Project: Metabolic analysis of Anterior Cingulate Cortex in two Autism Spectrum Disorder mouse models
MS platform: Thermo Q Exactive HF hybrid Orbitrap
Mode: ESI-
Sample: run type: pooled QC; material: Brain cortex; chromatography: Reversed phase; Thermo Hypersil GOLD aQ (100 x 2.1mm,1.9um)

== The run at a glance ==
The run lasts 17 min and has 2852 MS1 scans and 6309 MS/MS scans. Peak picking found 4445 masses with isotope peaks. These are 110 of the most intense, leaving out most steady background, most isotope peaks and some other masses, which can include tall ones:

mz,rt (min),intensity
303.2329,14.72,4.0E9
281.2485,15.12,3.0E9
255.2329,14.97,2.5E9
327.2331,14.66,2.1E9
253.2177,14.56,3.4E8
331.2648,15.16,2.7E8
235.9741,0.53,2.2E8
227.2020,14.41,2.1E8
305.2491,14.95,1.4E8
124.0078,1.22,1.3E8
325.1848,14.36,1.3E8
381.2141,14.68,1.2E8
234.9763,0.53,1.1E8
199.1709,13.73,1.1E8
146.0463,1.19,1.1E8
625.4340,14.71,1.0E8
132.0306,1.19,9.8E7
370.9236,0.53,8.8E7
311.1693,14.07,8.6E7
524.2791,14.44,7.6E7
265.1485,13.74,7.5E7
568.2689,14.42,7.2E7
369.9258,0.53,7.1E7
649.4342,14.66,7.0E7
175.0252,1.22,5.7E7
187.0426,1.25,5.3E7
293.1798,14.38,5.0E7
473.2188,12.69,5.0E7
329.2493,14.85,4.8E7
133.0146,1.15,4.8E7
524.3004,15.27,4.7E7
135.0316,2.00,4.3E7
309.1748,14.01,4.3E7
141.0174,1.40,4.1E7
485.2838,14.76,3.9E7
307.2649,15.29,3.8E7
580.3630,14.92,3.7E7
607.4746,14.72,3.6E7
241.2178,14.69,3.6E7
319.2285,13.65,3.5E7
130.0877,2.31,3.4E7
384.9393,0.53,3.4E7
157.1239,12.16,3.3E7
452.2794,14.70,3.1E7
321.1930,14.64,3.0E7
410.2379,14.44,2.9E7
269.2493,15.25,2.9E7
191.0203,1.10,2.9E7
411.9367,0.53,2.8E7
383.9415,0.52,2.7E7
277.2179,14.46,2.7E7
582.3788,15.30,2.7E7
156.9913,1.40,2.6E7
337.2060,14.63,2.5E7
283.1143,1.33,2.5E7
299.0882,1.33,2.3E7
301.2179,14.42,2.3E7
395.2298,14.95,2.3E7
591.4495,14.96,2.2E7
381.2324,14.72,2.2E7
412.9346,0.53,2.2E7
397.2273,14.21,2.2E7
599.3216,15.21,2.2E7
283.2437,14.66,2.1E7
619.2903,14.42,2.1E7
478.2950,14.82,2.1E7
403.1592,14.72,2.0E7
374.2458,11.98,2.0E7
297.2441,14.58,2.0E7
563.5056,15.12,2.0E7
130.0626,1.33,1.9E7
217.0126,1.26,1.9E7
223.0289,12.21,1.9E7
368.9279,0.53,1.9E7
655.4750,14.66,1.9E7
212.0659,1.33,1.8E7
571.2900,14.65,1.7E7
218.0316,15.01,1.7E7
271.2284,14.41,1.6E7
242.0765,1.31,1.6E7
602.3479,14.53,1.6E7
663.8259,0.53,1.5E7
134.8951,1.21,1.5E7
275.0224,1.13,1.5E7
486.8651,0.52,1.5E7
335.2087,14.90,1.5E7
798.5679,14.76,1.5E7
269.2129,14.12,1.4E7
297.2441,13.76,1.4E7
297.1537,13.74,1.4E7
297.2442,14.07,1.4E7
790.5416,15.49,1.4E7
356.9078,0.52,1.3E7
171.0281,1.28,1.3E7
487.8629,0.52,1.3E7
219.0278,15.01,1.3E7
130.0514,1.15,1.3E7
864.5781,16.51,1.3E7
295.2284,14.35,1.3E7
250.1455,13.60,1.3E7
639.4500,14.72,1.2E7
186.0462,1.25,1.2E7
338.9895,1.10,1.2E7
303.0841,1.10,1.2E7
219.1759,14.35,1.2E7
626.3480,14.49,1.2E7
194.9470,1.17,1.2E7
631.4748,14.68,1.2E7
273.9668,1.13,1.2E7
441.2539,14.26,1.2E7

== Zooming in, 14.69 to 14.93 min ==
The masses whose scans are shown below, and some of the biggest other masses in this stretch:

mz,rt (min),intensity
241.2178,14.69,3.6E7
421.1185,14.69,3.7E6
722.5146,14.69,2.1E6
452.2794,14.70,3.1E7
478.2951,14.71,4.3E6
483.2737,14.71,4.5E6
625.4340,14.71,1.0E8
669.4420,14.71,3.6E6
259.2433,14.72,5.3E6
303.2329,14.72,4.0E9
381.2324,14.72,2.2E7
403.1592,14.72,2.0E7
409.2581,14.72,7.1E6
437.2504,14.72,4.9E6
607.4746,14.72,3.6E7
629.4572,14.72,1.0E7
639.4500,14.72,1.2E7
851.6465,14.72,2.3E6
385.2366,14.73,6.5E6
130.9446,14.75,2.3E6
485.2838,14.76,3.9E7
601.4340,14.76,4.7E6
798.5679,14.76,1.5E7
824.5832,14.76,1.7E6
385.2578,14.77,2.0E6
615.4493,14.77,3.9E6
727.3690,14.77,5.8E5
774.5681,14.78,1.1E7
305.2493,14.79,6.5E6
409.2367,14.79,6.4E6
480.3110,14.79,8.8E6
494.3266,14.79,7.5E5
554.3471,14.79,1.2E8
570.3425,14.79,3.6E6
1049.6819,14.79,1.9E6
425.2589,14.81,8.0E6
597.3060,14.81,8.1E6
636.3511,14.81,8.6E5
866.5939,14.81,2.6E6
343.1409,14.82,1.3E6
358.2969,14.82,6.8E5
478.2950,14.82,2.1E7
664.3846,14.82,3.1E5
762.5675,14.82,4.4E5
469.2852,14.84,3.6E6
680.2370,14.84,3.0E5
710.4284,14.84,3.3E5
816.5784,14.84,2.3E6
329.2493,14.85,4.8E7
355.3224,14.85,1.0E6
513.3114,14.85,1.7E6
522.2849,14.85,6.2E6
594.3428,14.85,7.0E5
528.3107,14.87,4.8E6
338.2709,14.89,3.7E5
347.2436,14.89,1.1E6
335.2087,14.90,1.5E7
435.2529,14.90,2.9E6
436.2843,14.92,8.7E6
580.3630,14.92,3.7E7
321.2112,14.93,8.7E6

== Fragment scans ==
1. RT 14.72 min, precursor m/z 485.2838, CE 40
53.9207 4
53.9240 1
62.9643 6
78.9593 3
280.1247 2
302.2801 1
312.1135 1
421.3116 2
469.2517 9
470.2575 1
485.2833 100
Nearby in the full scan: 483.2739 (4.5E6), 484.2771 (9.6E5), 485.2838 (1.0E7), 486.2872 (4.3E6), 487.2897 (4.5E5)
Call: [M-H]- of C29H43O4P; best candidate, uncertain: CC(C)(C)c1cc2c(c(C(C)(C)C)c1)OP(=O)(O)Oc1c(cc(C(C)(C)C)cc1C(C)(C)C)C2. Class: Organic phosphoric acids and derivatives.
Chance of each structure for C29H43O4P [M-H]-: 0.66 CC(C)(C)c1cc2c(c(C(C)(C)C)c1)OP(=O)(O)Oc1c(cc(C(C)(C)C)cc1C(C)(C)C)C2 | 0.34 not listed

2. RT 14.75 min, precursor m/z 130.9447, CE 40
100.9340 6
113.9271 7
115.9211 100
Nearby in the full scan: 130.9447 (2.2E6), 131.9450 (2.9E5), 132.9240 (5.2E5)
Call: Reads as inorganic or metal-containing ion.

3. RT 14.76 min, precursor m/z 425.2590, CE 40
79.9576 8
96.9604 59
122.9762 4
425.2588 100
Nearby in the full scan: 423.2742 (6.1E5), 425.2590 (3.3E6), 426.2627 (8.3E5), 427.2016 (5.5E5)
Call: Tentatively 2-[2-(2-tetradecoxyethoxy)ethoxy]ethyl hydrogen sulfate, CCCCCCCCCCCCCCOCCOCCOCCOS(=O)(=O)O or a related isomer (C20H42O7S, [M-H]-).

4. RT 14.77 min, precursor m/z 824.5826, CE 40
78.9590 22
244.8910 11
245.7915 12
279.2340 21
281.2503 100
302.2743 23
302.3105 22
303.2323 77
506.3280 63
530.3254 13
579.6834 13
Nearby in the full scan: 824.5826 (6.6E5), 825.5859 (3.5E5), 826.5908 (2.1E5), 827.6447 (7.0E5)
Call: Ion formula probably C46H83NO9P-.

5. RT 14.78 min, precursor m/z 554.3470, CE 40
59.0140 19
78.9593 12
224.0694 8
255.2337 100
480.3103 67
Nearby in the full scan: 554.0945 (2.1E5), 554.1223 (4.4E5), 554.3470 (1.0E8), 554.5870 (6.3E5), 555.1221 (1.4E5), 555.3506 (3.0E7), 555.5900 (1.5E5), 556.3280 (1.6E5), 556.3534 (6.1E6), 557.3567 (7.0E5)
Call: Probably LPC 16:0, C24H50NO7P, as [M+CH3COO]-.

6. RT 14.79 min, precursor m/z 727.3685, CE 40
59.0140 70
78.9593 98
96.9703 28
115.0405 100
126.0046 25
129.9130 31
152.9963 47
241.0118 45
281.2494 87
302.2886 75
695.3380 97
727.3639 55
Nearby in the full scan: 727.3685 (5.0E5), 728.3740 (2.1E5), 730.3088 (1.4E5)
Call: No confident match or formula.

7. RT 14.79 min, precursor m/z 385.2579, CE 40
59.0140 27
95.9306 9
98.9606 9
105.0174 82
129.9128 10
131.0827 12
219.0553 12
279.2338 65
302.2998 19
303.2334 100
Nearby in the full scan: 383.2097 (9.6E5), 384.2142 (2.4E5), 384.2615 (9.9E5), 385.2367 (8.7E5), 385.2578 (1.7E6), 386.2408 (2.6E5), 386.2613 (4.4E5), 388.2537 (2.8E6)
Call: Not annotated.

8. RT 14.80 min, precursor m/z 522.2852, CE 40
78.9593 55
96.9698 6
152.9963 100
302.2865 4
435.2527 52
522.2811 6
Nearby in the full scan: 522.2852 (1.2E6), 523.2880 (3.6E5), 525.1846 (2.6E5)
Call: Probably LPS 18:1, C24H46NO9P, as [M-H]-.

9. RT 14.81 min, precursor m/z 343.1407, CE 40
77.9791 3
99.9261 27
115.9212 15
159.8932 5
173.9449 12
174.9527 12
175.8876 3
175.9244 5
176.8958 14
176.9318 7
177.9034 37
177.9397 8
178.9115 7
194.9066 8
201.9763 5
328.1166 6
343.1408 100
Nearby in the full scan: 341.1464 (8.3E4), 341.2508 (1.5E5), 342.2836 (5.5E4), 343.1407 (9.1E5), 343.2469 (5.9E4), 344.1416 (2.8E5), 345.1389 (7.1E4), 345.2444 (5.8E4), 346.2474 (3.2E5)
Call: Reads as metal adduct ion.

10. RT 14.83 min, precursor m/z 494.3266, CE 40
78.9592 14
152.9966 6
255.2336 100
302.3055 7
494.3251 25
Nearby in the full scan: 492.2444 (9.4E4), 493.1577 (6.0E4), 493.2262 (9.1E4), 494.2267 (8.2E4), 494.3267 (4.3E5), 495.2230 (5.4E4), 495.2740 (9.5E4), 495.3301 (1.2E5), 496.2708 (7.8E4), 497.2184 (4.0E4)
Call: Comes out with scan 5, and the two masses fit one molecule, C24H50NO7P, as [M+CH3COO]- there and [M-H]- here. That would make the ion C24H49NO7P-.

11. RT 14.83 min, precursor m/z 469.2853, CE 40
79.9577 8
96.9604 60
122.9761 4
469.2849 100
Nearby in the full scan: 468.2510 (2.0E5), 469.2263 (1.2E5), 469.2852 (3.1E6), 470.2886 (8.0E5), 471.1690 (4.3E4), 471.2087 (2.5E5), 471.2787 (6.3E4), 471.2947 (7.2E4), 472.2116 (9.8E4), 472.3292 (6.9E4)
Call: Tentatively CCCCCCCCCCCCCCOCCOCCOCCOCCOS(=O)(=O)O or a related isomer (C22H46O8S, [M-H]-). Class: Organic sulfuric acids and derivatives.

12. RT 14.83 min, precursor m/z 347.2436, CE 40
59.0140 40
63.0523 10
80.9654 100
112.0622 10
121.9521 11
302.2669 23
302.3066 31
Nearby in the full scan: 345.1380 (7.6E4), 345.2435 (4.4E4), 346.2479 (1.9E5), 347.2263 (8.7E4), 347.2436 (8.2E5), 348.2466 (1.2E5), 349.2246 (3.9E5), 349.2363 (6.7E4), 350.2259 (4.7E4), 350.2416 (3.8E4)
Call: Ion formula probably C18H35O6-. This scan alone may not settle the call. Much of the strong signal is not assigned to this ion.

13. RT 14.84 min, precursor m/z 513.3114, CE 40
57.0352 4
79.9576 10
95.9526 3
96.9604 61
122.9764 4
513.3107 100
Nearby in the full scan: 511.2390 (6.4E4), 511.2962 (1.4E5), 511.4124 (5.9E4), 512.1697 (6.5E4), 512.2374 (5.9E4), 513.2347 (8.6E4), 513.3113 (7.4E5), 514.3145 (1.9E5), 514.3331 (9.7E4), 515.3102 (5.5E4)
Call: Tentatively CCCCCCCCCCCCCCOCCOCCOCCOCCOCCOS(=O)(=O)O or a related isomer (C24H50O9S, [M-H]-). Class: Organic sulfuric acids and derivatives.
Chance of each structure for C24H50O9S [M-H]-: 0.26 CCCCCCCCCCCCCCOCCOCCOCCOCCOCCOS(=O)(=O)O | 0.04 CCCCCCCCCCCCOCC(C)OCC(C)OCCOCCOCCOS(=O)(=O)O (in silico) | 0.70 not listed

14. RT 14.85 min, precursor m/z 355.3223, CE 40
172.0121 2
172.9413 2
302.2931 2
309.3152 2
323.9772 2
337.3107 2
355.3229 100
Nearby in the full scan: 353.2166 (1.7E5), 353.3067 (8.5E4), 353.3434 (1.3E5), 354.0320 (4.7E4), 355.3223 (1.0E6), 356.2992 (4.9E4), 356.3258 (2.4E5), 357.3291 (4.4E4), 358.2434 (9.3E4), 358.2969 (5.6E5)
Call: Mass differences fit H2O to 337.3107. Ion formula probably C22H43O3-.

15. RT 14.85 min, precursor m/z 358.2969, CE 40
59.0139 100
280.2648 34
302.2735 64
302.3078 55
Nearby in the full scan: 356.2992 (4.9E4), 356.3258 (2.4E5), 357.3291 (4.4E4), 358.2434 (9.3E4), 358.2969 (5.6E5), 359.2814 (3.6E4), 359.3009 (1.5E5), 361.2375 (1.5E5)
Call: Ion formula probably C20H40NO4-.

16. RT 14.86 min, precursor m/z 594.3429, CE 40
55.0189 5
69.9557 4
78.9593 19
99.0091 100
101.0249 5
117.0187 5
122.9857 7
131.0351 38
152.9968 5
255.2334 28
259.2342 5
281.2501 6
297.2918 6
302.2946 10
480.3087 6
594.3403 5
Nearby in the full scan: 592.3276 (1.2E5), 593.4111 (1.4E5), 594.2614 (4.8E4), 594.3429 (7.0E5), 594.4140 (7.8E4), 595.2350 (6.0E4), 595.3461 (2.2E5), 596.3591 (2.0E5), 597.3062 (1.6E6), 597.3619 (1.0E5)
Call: Probably PC 20:1;O2, C28H54NO10P, as [M-H]-.

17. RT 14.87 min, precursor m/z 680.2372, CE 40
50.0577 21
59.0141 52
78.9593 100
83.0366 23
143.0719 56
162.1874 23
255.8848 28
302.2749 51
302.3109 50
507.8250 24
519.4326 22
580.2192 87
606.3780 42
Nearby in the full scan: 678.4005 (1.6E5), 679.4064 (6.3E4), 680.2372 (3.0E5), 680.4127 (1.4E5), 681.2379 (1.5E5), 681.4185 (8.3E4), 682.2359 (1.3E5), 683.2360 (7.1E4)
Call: Unassigned.

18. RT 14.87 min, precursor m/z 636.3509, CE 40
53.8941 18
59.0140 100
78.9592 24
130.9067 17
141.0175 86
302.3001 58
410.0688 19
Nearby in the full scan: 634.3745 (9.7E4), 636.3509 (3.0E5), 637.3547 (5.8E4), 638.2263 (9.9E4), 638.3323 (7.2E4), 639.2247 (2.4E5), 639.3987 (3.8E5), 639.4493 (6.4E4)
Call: Ion formula probably C30H55NO11P-. This scan alone may not settle the call.

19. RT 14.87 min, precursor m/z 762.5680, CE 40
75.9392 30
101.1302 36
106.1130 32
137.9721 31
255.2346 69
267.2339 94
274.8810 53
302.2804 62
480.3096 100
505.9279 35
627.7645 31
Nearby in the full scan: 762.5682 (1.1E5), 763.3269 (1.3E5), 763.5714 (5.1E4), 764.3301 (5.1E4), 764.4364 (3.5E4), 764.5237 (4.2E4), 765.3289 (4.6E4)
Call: Tentatively the lipid PC O-32:1 (C40H80NO7P, [M+HCOO]-).

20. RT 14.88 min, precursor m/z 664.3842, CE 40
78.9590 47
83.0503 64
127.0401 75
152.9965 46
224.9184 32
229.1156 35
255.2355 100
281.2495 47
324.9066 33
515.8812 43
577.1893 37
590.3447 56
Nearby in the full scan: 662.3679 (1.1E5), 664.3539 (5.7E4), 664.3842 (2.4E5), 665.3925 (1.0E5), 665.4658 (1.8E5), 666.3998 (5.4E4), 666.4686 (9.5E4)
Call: Ion formula probably C32H59NO11P-. This scan alone may not settle the call.

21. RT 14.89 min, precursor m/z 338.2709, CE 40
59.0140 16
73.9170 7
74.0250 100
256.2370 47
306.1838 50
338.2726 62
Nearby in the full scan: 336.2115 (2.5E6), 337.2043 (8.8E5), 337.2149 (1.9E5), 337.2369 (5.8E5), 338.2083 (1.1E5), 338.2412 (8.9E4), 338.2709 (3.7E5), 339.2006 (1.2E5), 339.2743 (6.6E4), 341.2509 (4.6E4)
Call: Likely formula C20H37NO3 ([M-H]-, ion C20H36NO3-). Class: Carboxylic acids and derivatives.

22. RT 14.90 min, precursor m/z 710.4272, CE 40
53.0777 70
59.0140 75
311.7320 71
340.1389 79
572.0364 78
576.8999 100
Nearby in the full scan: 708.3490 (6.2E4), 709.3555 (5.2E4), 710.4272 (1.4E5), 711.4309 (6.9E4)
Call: Ion formula probably C34H65NO12P-. Another ion of the same compound would help confirm this. Much of the strong signal is not assigned to this ion.

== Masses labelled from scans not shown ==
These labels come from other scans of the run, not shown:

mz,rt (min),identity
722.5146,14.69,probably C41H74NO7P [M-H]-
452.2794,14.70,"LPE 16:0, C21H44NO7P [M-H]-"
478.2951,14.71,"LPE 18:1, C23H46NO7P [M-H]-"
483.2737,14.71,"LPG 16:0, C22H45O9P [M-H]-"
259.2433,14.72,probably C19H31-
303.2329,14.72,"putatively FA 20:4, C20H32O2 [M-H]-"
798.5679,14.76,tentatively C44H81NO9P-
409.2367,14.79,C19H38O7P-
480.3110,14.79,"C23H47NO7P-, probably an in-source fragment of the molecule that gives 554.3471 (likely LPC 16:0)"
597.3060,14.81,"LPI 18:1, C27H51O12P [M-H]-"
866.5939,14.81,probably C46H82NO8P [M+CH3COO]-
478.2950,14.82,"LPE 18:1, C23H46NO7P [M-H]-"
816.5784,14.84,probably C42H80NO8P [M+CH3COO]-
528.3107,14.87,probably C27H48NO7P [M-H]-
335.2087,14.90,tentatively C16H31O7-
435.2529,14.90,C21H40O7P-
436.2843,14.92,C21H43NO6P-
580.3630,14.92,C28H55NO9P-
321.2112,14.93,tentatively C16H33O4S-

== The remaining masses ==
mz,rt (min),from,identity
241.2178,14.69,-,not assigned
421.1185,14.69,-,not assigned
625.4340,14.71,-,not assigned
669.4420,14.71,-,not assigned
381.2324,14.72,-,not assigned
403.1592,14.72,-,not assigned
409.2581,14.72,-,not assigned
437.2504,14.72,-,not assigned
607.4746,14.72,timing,probably [2M-H]- of the molecule that gives 303.2329 (putatively FA 20:4)
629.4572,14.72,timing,probably [2M+Na-2H]- of the molecule that gives 303.2329 (putatively FA 20:4)
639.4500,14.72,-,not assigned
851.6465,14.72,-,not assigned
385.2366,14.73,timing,probably [M-H+CH3COONa]- of the molecule that gives 303.2329 (putatively FA 20:4)
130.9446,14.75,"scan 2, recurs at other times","probably an inorganic or metal-containing ion (perhaps background, or a peak's tail)"
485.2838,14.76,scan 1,"tentatively CC(C)(C)c1cc2c(c(C(C)(C)C)c1)OP(=O)(O)Oc1c(cc(C(C)(C)C)cc1C(C)(C)C)C2, C29H43O4P [M-H]-, usually a lab contaminant"
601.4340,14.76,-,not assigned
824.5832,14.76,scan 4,tentatively C46H83NO9P-
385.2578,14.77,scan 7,not assigned
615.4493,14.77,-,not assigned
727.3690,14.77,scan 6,not assigned
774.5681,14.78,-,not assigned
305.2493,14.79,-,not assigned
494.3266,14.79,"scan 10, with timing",probably [M-H]- of the molecule that gives 554.3471 (likely LPC 16:0)
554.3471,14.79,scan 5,"likely LPC 16:0, C24H50NO7P [M+CH3COO]-"
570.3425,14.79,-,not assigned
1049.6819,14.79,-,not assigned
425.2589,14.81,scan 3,"tentatively 2-[2-(2-tetradecoxyethoxy)ethoxy]ethyl hydrogen sulfate or an isomer, C20H42O7S [M-H]-, usually a lab contaminant"
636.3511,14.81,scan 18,tentatively C30H55NO11P-
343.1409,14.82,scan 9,probably a metal adduct ion
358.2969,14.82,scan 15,tentatively C20H40NO4-
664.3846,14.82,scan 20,tentatively C32H59NO11P-
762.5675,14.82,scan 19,"tentatively PC O-32:1, C40H80NO7P [M+HCOO]-"
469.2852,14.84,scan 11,"tentatively CCCCCCCCCCCCCCOCCOCCOCCOCCOS(=O)(=O)O or an isomer, C22H46O8S [M-H]-, usually a lab contaminant"
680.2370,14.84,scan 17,not assigned
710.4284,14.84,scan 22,tentatively C34H65NO12P- (the spectrum may be mixed)
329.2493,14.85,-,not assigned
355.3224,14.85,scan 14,tentatively C22H43O3-
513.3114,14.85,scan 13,"tentatively CCCCCCCCCCCCCCOCCOCCOCCOCCOCCOS(=O)(=O)O or an isomer, C24H50O9S [M-H]-, usually a lab contaminant"
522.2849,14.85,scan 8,"likely LPS 18:1, C24H46NO9P [M-H]-"
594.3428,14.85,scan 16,"likely PC 20:1;O2, C28H54NO10P [M-H]-"
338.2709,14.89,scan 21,probably C20H37NO3 [M-H]-
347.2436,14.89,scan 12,tentatively C18H35O6- (the spectrum may be mixed)

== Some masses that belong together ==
- At 14.72 min, 4 masses probably come from one molecule, putatively FA 20:4 (C20H32O2): 303.2329 [M-H]-, 385.2366 [M-H+CH3COONa]-, 607.4746 [2M-H]- and 629.4572 [2M+Na-2H]-.
- At 14.79 min, 3 masses probably come from one molecule, likely LPC 16:0 (C24H50NO7P): 554.3471 [M+CH3COO]-, 494.3266 [M-H]- and 480.3110 fragment.